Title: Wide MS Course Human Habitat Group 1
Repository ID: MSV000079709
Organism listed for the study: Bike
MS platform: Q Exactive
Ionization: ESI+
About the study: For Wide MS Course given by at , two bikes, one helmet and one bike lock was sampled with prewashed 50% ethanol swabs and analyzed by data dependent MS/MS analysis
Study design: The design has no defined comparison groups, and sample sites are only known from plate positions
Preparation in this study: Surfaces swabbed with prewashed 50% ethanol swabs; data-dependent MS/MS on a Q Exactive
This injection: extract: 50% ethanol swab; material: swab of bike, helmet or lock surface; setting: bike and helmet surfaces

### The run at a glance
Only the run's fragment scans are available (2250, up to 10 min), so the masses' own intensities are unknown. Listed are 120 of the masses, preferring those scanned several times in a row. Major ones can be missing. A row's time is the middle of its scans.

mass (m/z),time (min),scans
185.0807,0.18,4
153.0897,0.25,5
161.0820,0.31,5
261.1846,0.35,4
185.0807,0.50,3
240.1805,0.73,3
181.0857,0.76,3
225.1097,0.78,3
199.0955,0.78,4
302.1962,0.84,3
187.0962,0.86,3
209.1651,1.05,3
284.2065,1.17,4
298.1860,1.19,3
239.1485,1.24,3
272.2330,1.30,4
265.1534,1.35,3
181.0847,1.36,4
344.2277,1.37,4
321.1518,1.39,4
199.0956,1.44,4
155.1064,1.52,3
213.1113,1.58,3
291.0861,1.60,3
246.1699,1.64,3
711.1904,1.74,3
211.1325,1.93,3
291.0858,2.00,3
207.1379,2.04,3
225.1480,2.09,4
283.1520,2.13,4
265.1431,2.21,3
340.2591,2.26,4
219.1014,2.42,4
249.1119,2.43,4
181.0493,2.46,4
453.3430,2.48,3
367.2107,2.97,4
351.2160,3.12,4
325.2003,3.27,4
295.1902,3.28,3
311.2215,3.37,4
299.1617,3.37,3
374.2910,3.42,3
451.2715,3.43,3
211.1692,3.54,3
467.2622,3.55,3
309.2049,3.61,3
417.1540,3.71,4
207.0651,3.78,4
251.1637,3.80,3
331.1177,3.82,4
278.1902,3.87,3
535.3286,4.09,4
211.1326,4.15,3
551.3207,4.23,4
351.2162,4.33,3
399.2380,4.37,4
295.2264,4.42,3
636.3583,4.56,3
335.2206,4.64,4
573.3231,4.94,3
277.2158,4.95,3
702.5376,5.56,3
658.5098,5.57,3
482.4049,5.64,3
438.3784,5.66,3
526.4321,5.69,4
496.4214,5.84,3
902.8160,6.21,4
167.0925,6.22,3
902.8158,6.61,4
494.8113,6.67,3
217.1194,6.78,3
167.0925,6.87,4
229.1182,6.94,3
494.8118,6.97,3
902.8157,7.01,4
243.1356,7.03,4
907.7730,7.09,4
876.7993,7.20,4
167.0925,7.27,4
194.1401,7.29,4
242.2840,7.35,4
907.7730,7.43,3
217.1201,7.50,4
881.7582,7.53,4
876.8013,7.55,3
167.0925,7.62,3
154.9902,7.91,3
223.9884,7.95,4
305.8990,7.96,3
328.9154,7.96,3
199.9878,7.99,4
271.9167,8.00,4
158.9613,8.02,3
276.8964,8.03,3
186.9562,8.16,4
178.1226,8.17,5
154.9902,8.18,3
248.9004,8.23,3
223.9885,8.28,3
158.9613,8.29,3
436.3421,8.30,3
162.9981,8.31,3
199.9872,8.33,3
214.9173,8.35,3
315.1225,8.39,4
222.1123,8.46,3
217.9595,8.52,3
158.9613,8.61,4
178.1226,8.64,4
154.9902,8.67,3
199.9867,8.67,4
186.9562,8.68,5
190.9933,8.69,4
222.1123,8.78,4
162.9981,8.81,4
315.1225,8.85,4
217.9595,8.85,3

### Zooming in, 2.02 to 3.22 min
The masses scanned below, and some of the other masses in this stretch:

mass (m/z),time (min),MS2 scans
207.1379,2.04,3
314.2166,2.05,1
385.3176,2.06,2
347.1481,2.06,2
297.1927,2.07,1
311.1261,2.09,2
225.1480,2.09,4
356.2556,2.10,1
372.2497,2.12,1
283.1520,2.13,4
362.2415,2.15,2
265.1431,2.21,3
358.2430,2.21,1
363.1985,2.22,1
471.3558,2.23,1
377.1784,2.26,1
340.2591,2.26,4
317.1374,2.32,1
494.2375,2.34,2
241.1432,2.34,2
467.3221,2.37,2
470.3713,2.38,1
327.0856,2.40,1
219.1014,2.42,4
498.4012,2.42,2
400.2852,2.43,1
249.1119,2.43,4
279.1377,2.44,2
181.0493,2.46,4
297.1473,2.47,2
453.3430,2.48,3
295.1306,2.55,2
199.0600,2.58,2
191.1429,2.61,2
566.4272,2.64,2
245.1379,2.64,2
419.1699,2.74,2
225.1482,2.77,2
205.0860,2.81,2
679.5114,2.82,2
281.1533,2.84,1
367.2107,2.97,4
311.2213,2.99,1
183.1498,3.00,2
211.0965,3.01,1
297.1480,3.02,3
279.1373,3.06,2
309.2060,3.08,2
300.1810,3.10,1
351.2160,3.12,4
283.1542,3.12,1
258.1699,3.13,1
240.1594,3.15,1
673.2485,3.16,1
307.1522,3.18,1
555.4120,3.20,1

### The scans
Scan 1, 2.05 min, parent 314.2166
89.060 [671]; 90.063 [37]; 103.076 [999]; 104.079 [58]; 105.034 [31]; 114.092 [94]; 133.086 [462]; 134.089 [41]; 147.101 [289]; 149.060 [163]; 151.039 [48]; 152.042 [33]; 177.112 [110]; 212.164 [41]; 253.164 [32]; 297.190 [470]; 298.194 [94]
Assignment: [M+NH4]+ of C13H28O7, probably hexaethylene glycol monomethyl ether, COCCOCCOCCOCCOCCOCCO.
Peak formulas, by exact mass:
  89.060 = C4H9O2+
  103.076 = C5H11O2+ (piece *CCOCCOC)
  133.086 = C6H13O3+
  147.101 = C7H15O3+ (piece *CCOCCOCCOC)
  149.060 = C9H9O2+
  212.164 = C12H22NO2+
  297.190 = C13H29O7+ (loss of NH3)
Possible structures for C13H28O7 [M+NH4]+ (probability):
  hexaethylene glycol monomethyl ether, COCCOCCOCCOCCOCCOCCO 0.71
  none of these 0.29

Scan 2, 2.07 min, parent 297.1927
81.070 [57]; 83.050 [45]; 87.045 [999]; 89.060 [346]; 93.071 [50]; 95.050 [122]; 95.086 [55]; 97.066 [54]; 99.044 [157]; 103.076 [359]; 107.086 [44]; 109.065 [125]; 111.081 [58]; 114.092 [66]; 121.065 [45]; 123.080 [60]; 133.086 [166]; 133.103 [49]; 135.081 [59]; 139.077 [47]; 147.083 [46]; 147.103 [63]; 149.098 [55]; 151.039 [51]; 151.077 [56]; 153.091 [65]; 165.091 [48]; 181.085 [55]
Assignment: Low-mass fragments fit 133.086 C6H13O3+, 114.092 C6H12NO+, 111.081 C7H11O+, 109.065 C7H9O+, 103.076 C5H11O2+, 95.086 C7H11+, 95.050 C6H7O+, 89.060 C4H9O2+, 87.045 C4H7O2+, 81.070 C6H9+. Possible markers: 133.086 (polyethylene glycol unit), 89.060 (polyethylene glycol unit).

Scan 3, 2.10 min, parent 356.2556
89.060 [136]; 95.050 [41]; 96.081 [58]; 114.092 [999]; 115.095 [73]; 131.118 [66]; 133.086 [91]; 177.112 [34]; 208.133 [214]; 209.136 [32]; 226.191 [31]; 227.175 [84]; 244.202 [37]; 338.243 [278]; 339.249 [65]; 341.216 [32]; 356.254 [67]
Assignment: C18H34N3O4+; most likely C18H33N3O4 as [M+H]+. No structure assigned.
Peak formulas, by exact mass:
  95.050 = C6H7O+
  96.081 = C6H10N+
  114.092 = C6H12NO+
  131.118 = C6H15N2O+
  208.133 = C12H18NO2+ (loss of C6H16N2O2)
  227.175 = C12H23N2O2+ (loss of C6H11NO2)
  338.243 = C18H32N3O3+ (loss of H2O)
  356.254 = C18H34N3O4+ (precursor)
Possible structures for C18H33N3O4 [M+H]+ (probability):
  CC(=O)CCCC(=O)NCCCCCC(=O)NCCCCCC(N)=O (in silico) 0.13
  none of these 0.87

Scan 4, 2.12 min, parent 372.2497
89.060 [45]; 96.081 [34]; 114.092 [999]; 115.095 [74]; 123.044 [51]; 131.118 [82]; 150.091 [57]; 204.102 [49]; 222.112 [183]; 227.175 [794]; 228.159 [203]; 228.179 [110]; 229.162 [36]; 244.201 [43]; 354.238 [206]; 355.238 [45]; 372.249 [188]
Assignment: Tentative composition C18H34N3O5+.
Peak formulas, by exact mass:
  114.092 = C6H12NO+
  123.044 = C7H7O2+
  131.118 = C6H15N2O+
  150.091 = C9H12NO+
  204.102 = C12H14NO2+
  227.175 = C12H23N2O2+ (loss of C6H11NO3)
  228.159 = C12H22NO3+ (loss of C6H12N2O2)
  244.201 = C12H26N3O2+ (loss of C6H8O3)
  354.238 = C18H32N3O4+ (loss of H2O)
  372.249 = C18H34N3O5+ (precursor)

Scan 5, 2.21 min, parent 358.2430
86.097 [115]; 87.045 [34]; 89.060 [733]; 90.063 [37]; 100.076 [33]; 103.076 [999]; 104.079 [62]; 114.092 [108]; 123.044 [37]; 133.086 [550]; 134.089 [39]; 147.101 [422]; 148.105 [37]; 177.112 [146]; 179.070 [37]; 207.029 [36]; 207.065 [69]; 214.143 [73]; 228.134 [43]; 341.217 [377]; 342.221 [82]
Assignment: [M+NH4]+ of C15H32O8, probably COCCOCCOCCOCCOCCOCCOCCO.
Peak formulas, by exact mass:
  89.060 = C4H9O2+
  103.076 = C5H11O2+ (piece *CCOCCOC)
  133.086 = C6H13O3+
  147.101 = C7H15O3+ (piece *CCOCCOCCOC)
  177.112 = C8H17O4+
  341.217 = C15H33O8+ (loss of NH3)
Possible structures for C15H32O8 [M+NH4]+ (probability):
  COCCOCCOCCOCCOCCOCCOCCO 0.75
  none of these 0.25

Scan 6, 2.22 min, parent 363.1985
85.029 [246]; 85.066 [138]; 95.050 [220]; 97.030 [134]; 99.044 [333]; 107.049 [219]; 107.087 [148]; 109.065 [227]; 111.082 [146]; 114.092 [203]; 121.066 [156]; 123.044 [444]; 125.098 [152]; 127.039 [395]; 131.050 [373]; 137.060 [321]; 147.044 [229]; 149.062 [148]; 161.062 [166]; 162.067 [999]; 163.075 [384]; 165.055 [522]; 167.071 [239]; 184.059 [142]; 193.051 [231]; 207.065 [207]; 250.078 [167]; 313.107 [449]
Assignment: Appears at about the same time as scan 5, and together they fit one molecule, C15H32O8, as [M+NH4]+ there and [M+Na]+ here. From this scan alone: Low-mass fragments fit 127.039 C6H7O3+, 123.044 C7H7O2+, 114.092 C6H12NO+, 109.065 C7H9O+, 107.049 C7H7O+, 99.044 C5H7O2+, 95.050 C6H7O+, 85.029 C4H5O2+.

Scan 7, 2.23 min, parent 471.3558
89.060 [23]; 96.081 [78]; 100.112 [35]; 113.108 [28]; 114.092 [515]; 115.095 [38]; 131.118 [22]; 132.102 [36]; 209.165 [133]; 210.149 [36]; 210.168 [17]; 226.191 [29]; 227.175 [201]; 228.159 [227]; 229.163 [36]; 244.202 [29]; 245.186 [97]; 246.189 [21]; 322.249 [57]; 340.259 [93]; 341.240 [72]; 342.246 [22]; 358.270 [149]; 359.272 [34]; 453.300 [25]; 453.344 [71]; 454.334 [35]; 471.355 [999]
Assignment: [M+H]+ of C24H46N4O5, probably NCCCCCC(=O)NCCCCCC(=O)NCCCCCC(=O)NCCCCCC(=O)O.
Peak formulas, by exact mass:
  96.081 = C6H10N+
  100.112 = C6H14N+
  113.108 = C6H13N2+
  114.092 = C6H12NO+ (piece *C(=O)CCCCCN)
  131.118 = C6H15N2O+ (piece *NC(=O)CCCCCN)
  132.102 = C6H14NO2+ (piece *NCCCCCC(=O)O)
  209.165 = C12H21N2O+
  210.149 = C12H20NO2+
  226.191 = C12H24N3O+
  227.175 = C12H23N2O2+ (piece *C(=O)CCCCCNC(=O)CCCCCN)
  228.159 = C12H22NO3+ (piece *CCCCCC(=O)NCCCCCC(=O)O)
  244.202 = C12H26N3O2+ (piece *NC(=O)CCCCCNC(=O)CCCCCN)
  245.186 = C12H25N2O3+ (piece *NCCCCCC(=O)NCCCCCC(=O)O)
  322.249 = C18H32N3O2+ (loss of C6H15NO3)
  340.259 = C18H34N3O3+ (piece *C(=O)CCCCCNC(=O)CCCCCNC(=O)CCCCCN)
  358.270 = C18H36N3O4+ (piece *NCCCCCC(=O)NCCCCCC(=O)NCCCCCC(=O)O)
  453.344 = C24H45N4O4+ (loss of H2O)
  471.355 = C24H47N4O5+ (precursor)
Possible structures for C24H46N4O5 [M+H]+ (probability):
  NCCCCCC(=O)NCCCCCC(=O)NCCCCCC(=O)NCCCCCC(=O)O 0.76
  none of these 0.24

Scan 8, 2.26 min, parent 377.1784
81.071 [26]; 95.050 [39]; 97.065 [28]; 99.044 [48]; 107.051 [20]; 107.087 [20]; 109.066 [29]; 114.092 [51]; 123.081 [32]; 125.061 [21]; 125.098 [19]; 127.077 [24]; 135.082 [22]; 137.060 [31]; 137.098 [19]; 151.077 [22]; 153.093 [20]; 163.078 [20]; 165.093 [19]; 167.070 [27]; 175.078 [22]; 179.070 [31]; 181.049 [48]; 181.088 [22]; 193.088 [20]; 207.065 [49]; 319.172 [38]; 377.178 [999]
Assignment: Tentative composition C15H30NaO9+. Another ion of the same compound would help confirm this.

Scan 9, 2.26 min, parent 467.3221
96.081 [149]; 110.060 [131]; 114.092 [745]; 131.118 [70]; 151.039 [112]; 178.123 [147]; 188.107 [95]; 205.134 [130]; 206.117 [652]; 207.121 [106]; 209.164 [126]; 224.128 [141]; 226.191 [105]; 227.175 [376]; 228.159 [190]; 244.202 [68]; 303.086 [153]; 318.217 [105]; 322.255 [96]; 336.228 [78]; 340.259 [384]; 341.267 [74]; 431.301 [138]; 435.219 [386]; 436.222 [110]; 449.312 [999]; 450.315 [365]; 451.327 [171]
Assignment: C24H43N4O5+; most likely C24H42N4O5 as [M+H]+. No structure assigned.
Peak formulas, by exact mass:
  96.081 = C6H10N+
  110.060 = C6H8NO+
  114.092 = C6H12NO+
  131.118 = C6H15N2O+
  151.039 = C8H7O3+
  178.123 = C11H16NO+
  188.107 = C12H14NO+
  205.134 = C12H17N2O+
  206.117 = C12H16NO2+
  209.164 = C12H21N2O+
  224.128 = C12H18NO3+
  226.191 = C12H24N3O+
  227.175 = C12H23N2O2+
  228.159 = C12H22NO3+
  244.202 = C12H26N3O2+
  318.217 = C18H28N3O2+ (loss of C6H15NO3)
  322.255 = C23H32N+
  336.228 = C18H30N3O3+ (loss of C6H13NO2)
  340.259 = C18H34N3O3+ (loss of C6H9NO2)
  431.301 = C24H39N4O3+ (loss of 2 H2O)
  449.312 = C24H41N4O4+ (loss of H2O)

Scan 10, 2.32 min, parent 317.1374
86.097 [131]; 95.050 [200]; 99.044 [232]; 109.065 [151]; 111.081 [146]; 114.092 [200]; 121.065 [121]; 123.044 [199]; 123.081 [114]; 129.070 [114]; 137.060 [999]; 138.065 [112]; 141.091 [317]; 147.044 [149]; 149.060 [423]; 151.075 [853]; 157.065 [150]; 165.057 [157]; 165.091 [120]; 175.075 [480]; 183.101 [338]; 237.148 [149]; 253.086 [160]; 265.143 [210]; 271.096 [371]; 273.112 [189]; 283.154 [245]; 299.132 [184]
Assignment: Mass differences fit C2H6O to 271.096. Low-mass fragments fit 129.070 C10H9+, 123.044 C7H7O2+, 121.065 C8H9O+, 114.092 C6H12NO+, 111.081 C7H11O+, 109.065 C7H9O+, 99.044 C5H7O2+, 95.050 C6H7O+, 86.097 C5H12N+.

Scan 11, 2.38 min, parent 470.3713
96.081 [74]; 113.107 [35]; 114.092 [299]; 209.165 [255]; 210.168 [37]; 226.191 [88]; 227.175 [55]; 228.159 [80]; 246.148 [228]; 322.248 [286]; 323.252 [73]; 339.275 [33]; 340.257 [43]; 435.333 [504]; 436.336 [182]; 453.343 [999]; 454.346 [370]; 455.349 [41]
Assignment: Tentatively O=C1CCCCCNC(=O)CCCCCNC(=O)CCCCCNC(=O)CCCCCN1 (C24H44N4O4, [M+NH4]+).
Peak formulas, by exact mass:
  96.081 = C6H10N+
  114.092 = C6H12NO+
  209.165 = C12H21N2O+
  226.191 = C12H24N3O+
  227.175 = C12H23N2O2+
  228.159 = C12H22NO3+
  246.148 = C15H20NO2+
  322.248 = C18H32N3O2+ (loss of C6H16N2O2)
  435.333 = C24H43N4O3+ (loss of H2O + NH3)
  453.343 = C24H45N4O4+ (loss of NH3)
Possible structures for C24H44N4O4 [M+NH4]+ (probability):
  O=C1CCCCCNC(=O)CCCCCNC(=O)CCCCCNC(=O)CCCCCN1 0.60
  none of these 0.40

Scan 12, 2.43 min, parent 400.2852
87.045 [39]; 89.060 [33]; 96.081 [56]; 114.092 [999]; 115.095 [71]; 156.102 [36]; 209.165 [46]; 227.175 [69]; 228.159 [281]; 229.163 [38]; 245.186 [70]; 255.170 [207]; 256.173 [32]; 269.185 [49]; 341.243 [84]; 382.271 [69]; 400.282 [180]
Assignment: Tentative composition C25H38NO3+.
Peak formulas, by exact mass:
  96.081 = C6H10N+
  114.092 = C6H12NO+
  228.159 = C12H22NO3+ (loss of C13H16)
  400.282 = C25H38NO3+ (precursor)

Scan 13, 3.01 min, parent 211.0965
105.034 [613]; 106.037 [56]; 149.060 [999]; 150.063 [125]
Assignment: [M+H]+ of C11H14O4, probably 2-(2-Hydroxyethoxy)ethyl benzoate, O=C(OCCOCCO)c1ccccc1. Class: Benzene and substituted derivatives.
Peak formulas, by exact mass:
  105.034 = C7H5O+ benzoyl
  149.060 = C9H9O2+ (piece *CCOC(=O)c1ccccc1)
Possible structures for C11H14O4 [M+H]+ (probability):
  2-(2-Hydroxyethoxy)ethyl benzoate, O=C(OCCOCCO)c1ccccc1 0.76
  none of these 0.24

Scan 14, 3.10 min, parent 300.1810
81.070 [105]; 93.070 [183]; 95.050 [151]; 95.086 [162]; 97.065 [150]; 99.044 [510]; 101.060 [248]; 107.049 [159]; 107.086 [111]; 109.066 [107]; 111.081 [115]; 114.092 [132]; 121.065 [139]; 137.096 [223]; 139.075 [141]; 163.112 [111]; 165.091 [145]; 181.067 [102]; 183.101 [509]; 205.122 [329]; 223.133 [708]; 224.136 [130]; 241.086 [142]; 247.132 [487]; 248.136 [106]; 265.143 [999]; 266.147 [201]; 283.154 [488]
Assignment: C15H26NO5+; most likely C15H22O5 as [M+NH4]+. No structure assigned.
Peak formulas, by exact mass:
  81.070 = C6H9+
  93.070 = C7H9+
  95.050 = C6H7O+
  95.086 = C7H11+
  97.065 = C6H9O+
  99.044 = C5H7O2+
  101.060 = C5H9O2+ (loss of C10H17NO3)
  107.049 = C7H7O+ (loss of C8H19NO4)
  107.086 = C8H11+ (loss of C7H15NO5)
  111.081 = C7H11O+ (loss of C8H15NO4)
  121.065 = C8H9O+ (loss of C7H17NO4)
  137.096 = C9H13O+ (loss of C6H13NO4)
  139.075 = C8H11O2+ (loss of C7H15NO3)
  163.112 = C11H15O+ (loss of C4H11NO4)
  165.091 = C10H13O2+ (loss of C5H13NO3)
  183.101 = C10H15O3+ (loss of C5H11NO2)
  205.122 = C13H17O2+
  223.133 = C13H19O3+ (loss of C2H7NO2)
  247.132 = C15H19O3+ (loss of 2 H2O + NH3)
  265.143 = C15H21O4+ (loss of H2O + NH3)
  283.154 = C15H23O5+ (loss of NH3)

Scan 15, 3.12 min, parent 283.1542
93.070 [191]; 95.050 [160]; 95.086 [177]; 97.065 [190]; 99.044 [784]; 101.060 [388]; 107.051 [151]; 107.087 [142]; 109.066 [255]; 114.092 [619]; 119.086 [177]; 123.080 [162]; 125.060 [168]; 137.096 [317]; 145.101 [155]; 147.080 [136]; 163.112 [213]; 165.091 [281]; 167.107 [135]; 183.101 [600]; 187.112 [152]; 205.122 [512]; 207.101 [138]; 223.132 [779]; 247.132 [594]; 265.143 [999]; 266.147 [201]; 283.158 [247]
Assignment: Appears at about the same time as scan 14, and the two masses fit one molecule, C15H22O5, as [M+NH4]+ there and [M+H]+ here. So this ion is probably C15H23O5+.
Peak formulas, by exact mass:
  93.070 = C7H9+ (loss of C8H14O5)
  95.050 = C6H7O+ (loss of C9H16O4)
  95.086 = C7H11+ (loss of C8H12O5)
  97.065 = C6H9O+ (loss of C9H14O4)
  99.044 = C5H7O2+ (loss of C10H16O3)
  101.060 = C5H9O2+ (loss of C10H14O3)
  119.086 = C9H11+ (loss of C6H12O5)
  125.060 = C7H9O2+ (loss of C8H14O3)
  137.096 = C9H13O+ (loss of C6H10O4)
  145.101 = C11H13+ (loss of C4H10O5)
  147.080 = C10H11O+ (loss of C5H12O4)
  163.112 = C11H15O+ (loss of C4H8O4)
  165.091 = C10H13O2+ (loss of C5H10O3)
  167.107 = C10H15O2+ (loss of C5H8O3)
  183.101 = C10H15O3+ (loss of C5H8O2)
  187.112 = C13H15O+
  205.122 = C13H17O2+ (loss of C2H6O3)
  207.101 = C12H15O3+ (loss of C3H8O2)
  223.132 = C13H19O3+ (loss of C2H4O2)
  247.132 = C15H19O3+ (loss of 2 H2O)
  265.143 = C15H21O4+ (loss of H2O)
Possible structures for C15H22O5 [M+H]+ (probability):
  artemisinin, CC1CCC2C(C)C(=O)OC3OC4(C)CCC1C32OO4 0.34
  CC1CCC2C(C)(C=O)OC3OC4(C)CCC1C32OO4 0.13
  CC1CCC2CC(=O)OC3(C)OC4(C)CCC1C23OO4 0.10
  CC1COC2OC3(C)CCC4C(C)C(=O)CC1C24OO3 0.10
  2,5,8,11,14-Pentadecanepentone, CC(=O)CCC(=O)CCC(=O)CCC(=O)CCC(C)=O 0.03
  none of these 0.30

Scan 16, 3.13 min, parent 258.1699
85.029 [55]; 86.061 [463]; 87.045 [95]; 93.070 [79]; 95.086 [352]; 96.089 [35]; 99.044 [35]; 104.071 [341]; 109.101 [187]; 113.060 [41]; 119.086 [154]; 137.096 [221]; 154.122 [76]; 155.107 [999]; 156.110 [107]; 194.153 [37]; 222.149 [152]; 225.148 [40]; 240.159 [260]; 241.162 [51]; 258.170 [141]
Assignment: C13H24NO4+; most likely C13H23NO4 as [M+H]+. No structure assigned.
Peak formulas, by exact mass:
  85.029 = C4H5O2+ (loss of C9H19NO2)
  86.061 = C4H8NO+ (loss of C9H16O3)
  87.045 = C4H7O2+ (loss of C9H17NO2)
  93.070 = C7H9+ (loss of C6H15NO4)
  95.086 = C7H11+ (loss of C6H13NO4)
  104.071 = C4H10NO2+ (loss of C9H14O2)
  109.101 = C8H13+ (loss of C5H11NO4)
  113.060 = C6H9O2+ (loss of C7H15NO2)
  119.086 = C9H11+
  137.096 = C9H13O+ (loss of C4H11NO3)
  154.122 = C9H16NO+ (loss of C4H8O3)
  155.107 = C9H15O2+ (loss of C4H9NO2)
  222.149 = C13H20NO2+ (loss of 2 H2O)
  240.159 = C13H22NO3+ (loss of H2O)
  258.170 = C13H24NO4+ (precursor)

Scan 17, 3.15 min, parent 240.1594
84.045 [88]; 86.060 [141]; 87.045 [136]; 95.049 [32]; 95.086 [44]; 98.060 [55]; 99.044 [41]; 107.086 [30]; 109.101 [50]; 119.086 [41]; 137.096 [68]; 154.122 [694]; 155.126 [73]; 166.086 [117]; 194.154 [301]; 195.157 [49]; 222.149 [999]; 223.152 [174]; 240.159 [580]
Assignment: Appears at about the same time as scan 16, and together they fit one molecule, C13H23NO4, as [M+H]+ there and [M+H-H2O]+ here. The ion is then C13H22NO3+.
Peak formulas, by exact mass:
  84.045 = C4H6NO+ (loss of C9H16O2)
  86.060 = C4H8NO+ (loss of C9H14O2)
  87.045 = C4H7O2+ (loss of C9H15NO)
  95.086 = C7H11+ (loss of C6H11NO3)
  98.060 = C5H8NO+ (loss of C8H14O2)
  99.044 = C5H7O2+ (loss of C8H15NO)
  109.101 = C8H13+ (loss of C5H9NO3)
  119.086 = C9H11+ (loss of C4H11NO3)
  137.096 = C9H13O+ (loss of C4H9NO2)
  154.122 = C9H16NO+ (loss of C4H6O2)
  166.086 = C9H12NO2+ (loss of C4H10O)
  194.154 = C12H20NO+ (loss of CH2O2)
  222.149 = C13H20NO2+ (loss of H2O)
  240.159 = C13H22NO3+ (precursor)

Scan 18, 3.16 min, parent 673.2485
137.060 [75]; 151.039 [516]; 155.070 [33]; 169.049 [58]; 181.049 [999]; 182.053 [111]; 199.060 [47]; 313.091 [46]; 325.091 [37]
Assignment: Ion formula C34H41O14+; adduct and structure open.
Peak formulas, by exact mass:
  137.060 = C8H9O2+
  151.039 = C8H7O3+
  169.049 = C8H9O4+
  181.049 = C9H9O4+
  199.060 = C9H11O5+
  313.091 = C14H17O8+

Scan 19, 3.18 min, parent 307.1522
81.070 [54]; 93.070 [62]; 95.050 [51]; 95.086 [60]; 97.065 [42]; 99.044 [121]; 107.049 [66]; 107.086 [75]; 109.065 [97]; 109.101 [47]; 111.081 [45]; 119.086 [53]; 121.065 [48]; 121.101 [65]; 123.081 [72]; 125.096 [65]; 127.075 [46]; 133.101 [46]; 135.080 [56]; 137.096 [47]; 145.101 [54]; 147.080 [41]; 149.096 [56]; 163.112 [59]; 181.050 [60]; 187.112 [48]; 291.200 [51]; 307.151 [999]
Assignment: C15H24NaO5+; most likely C15H24O5 as [M+Na]+. No structure assigned.
Peak formulas, by exact mass:
  81.070 = C6H9+
  93.070 = C7H9+
  95.050 = C6H7O+
  95.086 = C7H11+
  97.065 = C6H9O+
  99.044 = C5H7O2+
  107.049 = C7H7O+
  107.086 = C8H11+
  109.065 = C7H9O+ (loss of C8H15NaO4)
  109.101 = C8H13+ (loss of C7H11NaO5)
  111.081 = C7H11O+ (loss of C8H13NaO4)
  119.086 = C9H11+ (loss of C6H13NaO5)
  121.065 = C8H9O+ (loss of C7H15NaO4)
  121.101 = C9H13+ (loss of C6H11NaO5)
  125.096 = C8H13O+ (loss of C7H11NaO4)
  127.075 = C7H11O2+ (loss of C8H13NaO3)
  133.101 = C10H13+ (loss of C5H11NaO5)
  137.096 = C9H13O+ (loss of C6H11NaO4)
  145.101 = C11H13+
  147.080 = C10H11O+
  149.096 = C10H13O+ (loss of C5H11NaO4)
  163.112 = C11H15O+ (loss of C4H9NaO4)
  181.050 = C9H9O4+
  187.112 = C13H15O+
  307.151 = C15H24NaO5+ (precursor)

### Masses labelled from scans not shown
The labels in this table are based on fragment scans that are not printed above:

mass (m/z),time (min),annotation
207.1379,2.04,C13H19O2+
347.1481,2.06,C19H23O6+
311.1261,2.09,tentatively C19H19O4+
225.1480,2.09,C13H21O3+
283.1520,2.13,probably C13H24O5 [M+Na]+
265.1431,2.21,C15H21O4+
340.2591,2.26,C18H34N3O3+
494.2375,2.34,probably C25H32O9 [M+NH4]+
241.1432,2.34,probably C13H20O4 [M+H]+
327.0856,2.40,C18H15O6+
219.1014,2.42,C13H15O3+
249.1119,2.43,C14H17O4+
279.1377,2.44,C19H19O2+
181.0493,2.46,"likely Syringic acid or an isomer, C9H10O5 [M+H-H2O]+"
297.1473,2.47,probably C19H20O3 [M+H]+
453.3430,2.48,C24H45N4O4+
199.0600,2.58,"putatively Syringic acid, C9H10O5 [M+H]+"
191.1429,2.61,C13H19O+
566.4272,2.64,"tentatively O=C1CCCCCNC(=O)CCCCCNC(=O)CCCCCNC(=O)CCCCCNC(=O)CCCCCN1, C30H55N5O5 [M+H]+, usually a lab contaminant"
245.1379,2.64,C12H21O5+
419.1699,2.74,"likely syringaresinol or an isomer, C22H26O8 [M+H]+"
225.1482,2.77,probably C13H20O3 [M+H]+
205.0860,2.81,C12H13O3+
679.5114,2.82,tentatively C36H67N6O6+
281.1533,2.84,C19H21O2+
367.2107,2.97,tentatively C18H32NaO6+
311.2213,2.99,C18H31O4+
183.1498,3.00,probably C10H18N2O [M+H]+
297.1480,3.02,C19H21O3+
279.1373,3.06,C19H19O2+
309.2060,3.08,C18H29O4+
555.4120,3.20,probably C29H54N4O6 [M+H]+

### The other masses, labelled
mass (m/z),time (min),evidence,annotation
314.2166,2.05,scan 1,"likely hexaethylene glycol monomethyl ether, C13H28O7 [M+NH4]+, usually a lab contaminant"
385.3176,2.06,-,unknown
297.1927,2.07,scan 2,unknown
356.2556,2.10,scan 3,probably C18H33N3O4 [M+H]+
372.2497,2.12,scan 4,tentatively C18H34N3O5+
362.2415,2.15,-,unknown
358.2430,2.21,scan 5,"likely COCCOCCOCCOCCOCCOCCOCCO, C15H32O8 [M+NH4]+, usually a lab contaminant"
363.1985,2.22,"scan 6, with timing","probably [M+Na]+ of the molecule that gives 358.2430 (likely COCCOCCOCCOCCOCCOCCOCCO), usually a lab contaminant"
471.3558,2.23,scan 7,"likely NCCCCCC(=O)NCCCCCC(=O)NCCCCCC(=O)NCCCCCC(=O)O, C24H46N4O5 [M+H]+, usually a lab contaminant"
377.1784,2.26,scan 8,tentatively C15H30NaO9+
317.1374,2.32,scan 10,unknown
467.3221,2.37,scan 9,probably C24H42N4O5 [M+H]+
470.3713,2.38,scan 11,"tentatively O=C1CCCCCNC(=O)CCCCCNC(=O)CCCCCNC(=O)CCCCCN1, C24H44N4O4 [M+NH4]+, usually a lab contaminant"
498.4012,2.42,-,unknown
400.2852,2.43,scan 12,tentatively C25H38NO3+
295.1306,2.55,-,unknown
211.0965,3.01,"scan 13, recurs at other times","likely 2-(2-Hydroxyethoxy)ethyl benzoate, C11H14O4 [M+H]+, usually a lab contaminant (perhaps background, or a peak's tail)"
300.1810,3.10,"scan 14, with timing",probably [M+NH4]+ of the molecule that gives 283.1542 (C15H22O5)
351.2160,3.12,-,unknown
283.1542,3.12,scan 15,probably C15H22O5 [M+H]+
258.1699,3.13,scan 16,probably C13H23NO4 [M+H]+
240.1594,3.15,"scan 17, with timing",probably [M+H-H2O]+ of the molecule that gives 258.1699 (C13H23NO4)
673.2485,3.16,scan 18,C34H41O14+
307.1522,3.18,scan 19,probably C15H24O5 [M+Na]+

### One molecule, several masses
- At 2.21 min, 2 masses probably come from one molecule, likely COCCOCCOCCOCCOCCOCCOCCO (C15H32O8), usually a lab contaminant: 358.2430 [M+NH4]+ and 363.1985 [M+Na]+.
- At 3.12 min, 2 masses probably come from one molecule, C15H22O5: 283.1542 [M+H]+ and 300.1810 [M+NH4]+.
- At 3.13 min, 2 masses probably come from one molecule, C13H23NO4: 258.1699 [M+H]+ and 240.1594 [M+H-H2O]+.